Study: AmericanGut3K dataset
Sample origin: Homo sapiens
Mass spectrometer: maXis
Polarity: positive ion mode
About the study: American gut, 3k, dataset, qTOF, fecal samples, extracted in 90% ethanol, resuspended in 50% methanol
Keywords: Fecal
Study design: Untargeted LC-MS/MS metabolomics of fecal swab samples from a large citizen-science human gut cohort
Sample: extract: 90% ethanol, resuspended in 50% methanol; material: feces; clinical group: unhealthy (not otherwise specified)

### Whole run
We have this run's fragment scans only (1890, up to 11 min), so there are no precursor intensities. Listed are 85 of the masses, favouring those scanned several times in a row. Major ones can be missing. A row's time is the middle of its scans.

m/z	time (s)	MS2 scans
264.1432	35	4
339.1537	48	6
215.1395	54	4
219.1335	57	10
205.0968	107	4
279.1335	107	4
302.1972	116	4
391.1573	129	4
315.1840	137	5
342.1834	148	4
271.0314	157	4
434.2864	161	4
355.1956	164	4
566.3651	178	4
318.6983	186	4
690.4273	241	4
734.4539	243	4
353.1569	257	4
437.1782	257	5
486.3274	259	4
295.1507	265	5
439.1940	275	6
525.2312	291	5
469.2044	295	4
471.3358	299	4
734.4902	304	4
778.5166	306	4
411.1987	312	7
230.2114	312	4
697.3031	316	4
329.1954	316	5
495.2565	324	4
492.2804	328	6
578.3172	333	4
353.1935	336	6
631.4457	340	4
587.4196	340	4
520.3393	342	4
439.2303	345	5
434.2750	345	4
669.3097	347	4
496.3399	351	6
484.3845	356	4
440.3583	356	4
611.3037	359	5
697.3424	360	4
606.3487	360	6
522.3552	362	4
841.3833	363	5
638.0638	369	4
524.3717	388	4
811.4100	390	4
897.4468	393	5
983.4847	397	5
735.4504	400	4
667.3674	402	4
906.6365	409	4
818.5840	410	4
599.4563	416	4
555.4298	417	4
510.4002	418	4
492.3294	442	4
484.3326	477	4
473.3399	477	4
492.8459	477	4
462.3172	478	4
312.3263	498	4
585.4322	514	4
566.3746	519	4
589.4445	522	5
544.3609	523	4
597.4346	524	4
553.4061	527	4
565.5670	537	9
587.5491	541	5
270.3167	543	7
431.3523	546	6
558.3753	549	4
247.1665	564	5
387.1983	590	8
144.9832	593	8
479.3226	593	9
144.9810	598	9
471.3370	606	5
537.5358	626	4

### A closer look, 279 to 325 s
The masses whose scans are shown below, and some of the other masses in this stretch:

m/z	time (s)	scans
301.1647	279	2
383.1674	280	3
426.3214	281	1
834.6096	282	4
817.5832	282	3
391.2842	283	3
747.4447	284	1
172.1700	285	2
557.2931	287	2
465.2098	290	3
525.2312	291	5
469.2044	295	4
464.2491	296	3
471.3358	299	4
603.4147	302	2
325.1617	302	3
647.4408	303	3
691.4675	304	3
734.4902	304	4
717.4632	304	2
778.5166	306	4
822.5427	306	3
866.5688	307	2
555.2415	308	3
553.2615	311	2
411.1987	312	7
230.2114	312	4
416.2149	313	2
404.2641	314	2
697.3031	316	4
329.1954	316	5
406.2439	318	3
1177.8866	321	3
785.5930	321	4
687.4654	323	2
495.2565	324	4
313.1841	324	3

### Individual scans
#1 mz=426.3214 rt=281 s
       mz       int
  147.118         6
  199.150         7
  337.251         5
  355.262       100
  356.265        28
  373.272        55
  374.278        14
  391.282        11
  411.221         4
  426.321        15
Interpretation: [M+NH4]+ of cholic acid (C24H40O5); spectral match. CC(CCC(=O)O)C1CCC2C3C(O)CC4CC(O)CCC4(C)C3CC(O)C12C

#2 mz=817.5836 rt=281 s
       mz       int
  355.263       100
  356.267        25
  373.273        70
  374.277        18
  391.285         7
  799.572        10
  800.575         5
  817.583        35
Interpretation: Comes out with scan 1, and together they fit one molecule, C24H40O5, as [M+NH4]+ there and [2M+H]+ here. That would make the ion C48H81O10+.

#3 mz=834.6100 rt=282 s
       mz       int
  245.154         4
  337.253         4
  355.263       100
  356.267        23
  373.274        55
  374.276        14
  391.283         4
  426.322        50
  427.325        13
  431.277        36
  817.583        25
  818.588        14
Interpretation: Comes out with scan 1, and the two masses fit one molecule, C24H40O5, as [M+NH4]+ there and [2M+NH4]+ here. That would make the ion C48H84NO10+.

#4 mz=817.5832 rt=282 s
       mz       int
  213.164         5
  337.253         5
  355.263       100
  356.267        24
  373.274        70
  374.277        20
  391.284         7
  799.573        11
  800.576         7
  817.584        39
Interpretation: Elutes with scan 1, and together they fit one molecule, C24H40O5, as [M+NH4]+ there and [2M+H]+ here. The ion is then C48H81O10+.

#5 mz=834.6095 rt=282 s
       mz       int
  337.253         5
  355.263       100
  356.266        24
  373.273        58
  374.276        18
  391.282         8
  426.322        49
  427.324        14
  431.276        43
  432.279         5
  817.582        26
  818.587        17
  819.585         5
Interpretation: Comes out with scan 1, and the two masses fit one molecule, C24H40O5, as [M+NH4]+ there and [2M+NH4]+ here. That would make the ion C48H84NO10+.

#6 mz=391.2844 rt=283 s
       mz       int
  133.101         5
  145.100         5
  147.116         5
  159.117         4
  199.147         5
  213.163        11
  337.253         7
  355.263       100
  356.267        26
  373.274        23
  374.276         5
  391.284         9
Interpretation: Elutes with scan 1, and together they fit one molecule, C24H40O5, as [M+NH4]+ there and [M+H-H2O]+ here. Putatively cholic acid (C24H40O5, [M+H-H2O]+): CC(CCC(=O)O)C1CCC2C3C(O)CC4CC(O)CCC4(C)C3CC(O)C12C The spectrum does not separate it from 1beta,3alpha,7alpha-Trihydroxy-5beta-cholan-24-oic Acid (CC(CCC(=O)O)C1CCC2C3C(O)CC4CC(O)CC(O)C4(C)C3CCC12C).

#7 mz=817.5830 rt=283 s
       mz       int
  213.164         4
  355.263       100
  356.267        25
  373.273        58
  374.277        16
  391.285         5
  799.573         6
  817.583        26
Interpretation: Comes out with scan 1, and together they fit one molecule, C24H40O5, as [M+NH4]+ there and [2M+H]+ here. The ion is then C48H81O10+.

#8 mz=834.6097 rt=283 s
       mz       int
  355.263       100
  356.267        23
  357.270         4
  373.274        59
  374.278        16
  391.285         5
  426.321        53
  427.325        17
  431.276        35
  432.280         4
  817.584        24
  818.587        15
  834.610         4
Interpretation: Elutes with scan 1, and together they fit one molecule, C24H40O5, as [M+NH4]+ there and [2M+NH4]+ here. So this ion is probably C48H84NO10+.

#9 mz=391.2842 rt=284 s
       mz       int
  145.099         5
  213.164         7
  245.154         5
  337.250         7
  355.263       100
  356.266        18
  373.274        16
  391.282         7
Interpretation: Appears at about the same time as scan 1, and the two masses fit one molecule, C24H40O5, as [M+NH4]+ there and [M+H-H2O]+ here. So this ion is probably C24H39O4+.

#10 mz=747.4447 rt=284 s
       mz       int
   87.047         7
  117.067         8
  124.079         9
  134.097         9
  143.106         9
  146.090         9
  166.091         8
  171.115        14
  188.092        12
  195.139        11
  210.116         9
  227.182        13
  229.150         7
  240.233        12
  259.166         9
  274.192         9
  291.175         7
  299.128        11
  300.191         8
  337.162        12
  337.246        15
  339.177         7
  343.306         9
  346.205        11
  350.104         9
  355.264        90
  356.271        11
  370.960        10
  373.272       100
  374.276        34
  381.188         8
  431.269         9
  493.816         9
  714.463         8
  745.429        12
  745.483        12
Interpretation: Small ions: 143.106 C8H15O2+, 134.097 C9H12N+.

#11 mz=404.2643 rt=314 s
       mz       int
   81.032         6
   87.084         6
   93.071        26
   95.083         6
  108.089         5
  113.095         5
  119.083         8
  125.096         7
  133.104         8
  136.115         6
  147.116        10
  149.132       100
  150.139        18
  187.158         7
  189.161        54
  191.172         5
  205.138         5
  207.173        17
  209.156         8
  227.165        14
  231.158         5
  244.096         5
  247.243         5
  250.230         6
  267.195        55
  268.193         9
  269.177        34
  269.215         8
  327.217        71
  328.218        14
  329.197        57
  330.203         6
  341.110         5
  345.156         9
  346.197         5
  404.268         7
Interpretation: Ion formula C20H38NO7+; adduct and structure open. (p = 0.99)

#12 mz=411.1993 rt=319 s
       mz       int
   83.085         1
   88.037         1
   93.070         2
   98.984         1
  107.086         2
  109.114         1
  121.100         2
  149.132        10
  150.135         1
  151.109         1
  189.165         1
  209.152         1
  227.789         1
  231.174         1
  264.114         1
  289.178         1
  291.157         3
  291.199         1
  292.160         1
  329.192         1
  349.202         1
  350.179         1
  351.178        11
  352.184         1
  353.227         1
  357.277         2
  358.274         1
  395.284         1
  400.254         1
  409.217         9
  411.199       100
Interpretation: Likely formula C19H32O8 ([M+Na]+, ion C19H32NaO8+). (p = 0.96)

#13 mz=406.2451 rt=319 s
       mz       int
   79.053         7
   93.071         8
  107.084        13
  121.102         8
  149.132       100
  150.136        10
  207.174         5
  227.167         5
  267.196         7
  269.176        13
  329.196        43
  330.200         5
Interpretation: Assigned ions: 329.196 C17H29O6+, 149.132 C11H17+, 121.102 C9H13+, 93.071 C7H9+. Likely formula C19H32O8 ([M+NH4]+, ion C19H36NO8+). (p = 0.97) Likely class: Carboxylic acids and derivatives.

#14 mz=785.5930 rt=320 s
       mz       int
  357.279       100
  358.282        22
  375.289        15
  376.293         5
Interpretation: Assigned product ions: 375.289 C24H39O3+, 357.279 C24H37O2+. Ion formula C48H81O8+; adduct and structure open. (p = 1.00) Likely class: Steroids and steroid derivatives.

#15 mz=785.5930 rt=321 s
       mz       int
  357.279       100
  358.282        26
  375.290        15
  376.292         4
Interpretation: Ion formula C48H81O8+; adduct and structure open. (p = 1.00)

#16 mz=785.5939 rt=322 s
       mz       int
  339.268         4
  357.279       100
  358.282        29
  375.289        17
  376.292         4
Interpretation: Fragments: 375.289 C24H39O3+, 357.279 C24H37O2+, 339.268 C24H35O+. Ion formula C48H81O8+; adduct and structure open. (p = 1.00)

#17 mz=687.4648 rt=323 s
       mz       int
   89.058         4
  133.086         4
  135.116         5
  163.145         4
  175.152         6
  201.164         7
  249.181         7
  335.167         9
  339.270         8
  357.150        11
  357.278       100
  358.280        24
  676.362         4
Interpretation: Unknown.

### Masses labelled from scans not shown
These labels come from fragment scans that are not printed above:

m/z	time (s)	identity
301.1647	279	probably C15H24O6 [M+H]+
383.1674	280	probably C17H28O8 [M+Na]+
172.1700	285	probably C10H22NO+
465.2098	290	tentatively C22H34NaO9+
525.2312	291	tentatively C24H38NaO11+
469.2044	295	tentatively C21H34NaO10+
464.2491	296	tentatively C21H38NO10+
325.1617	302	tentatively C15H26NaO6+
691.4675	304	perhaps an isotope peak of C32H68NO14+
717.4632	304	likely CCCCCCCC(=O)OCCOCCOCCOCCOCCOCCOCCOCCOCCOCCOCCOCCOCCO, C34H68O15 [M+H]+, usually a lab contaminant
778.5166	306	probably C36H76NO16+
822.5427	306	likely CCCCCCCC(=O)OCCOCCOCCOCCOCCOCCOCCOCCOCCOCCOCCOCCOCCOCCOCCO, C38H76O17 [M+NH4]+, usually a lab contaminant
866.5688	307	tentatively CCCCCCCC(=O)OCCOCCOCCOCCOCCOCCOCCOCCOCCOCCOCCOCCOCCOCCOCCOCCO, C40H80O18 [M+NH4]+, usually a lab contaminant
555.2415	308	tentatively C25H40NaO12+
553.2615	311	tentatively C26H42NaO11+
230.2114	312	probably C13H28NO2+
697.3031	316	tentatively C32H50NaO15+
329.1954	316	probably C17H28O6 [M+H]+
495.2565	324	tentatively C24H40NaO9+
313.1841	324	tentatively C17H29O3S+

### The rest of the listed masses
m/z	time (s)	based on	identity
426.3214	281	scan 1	putatively cholic acid, C24H40O5 [M+NH4]+
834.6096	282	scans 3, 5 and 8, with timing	probably [2M+NH4]+ of the molecule that gives 426.3214 (putatively cholic acid)
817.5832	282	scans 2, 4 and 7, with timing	probably [2M+H]+ of the molecule that gives 426.3214 (putatively cholic acid)
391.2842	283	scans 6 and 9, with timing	probably [M+H-H2O]+ of the molecule that gives 426.3214 (putatively cholic acid)
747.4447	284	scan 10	unlabelled
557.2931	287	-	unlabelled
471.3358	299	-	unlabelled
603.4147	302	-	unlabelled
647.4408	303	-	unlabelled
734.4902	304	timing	probably [M+NH4]+ of the molecule that gives 717.4632 (C34H68O15), usually a lab contaminant
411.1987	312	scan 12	probably C19H32O8 [M+Na]+
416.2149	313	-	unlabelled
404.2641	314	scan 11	C20H38NO7+
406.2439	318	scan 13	probably C19H32O8 [M+NH4]+
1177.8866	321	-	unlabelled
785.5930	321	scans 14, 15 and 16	C48H81O8+
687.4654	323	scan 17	unlabelled

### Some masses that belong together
- At 281 s, 4 masses probably come from one molecule, putatively cholic acid (C24H40O5): 426.3214 [M+NH4]+, 391.2842 [M+H-H2O]+, 817.5832 [2M+H]+ and 834.6096 [2M+NH4]+.
- At 304 s, 2 masses probably come from one molecule, likely CCCCCCCC(=O)OCCOCCOCCOCCOCCOCCOCCOCCOCCOCCOCCOCCOCCO (C34H68O15), usually a lab contaminant: 717.4632 [M+H]+ and 734.4902 [M+NH4]+.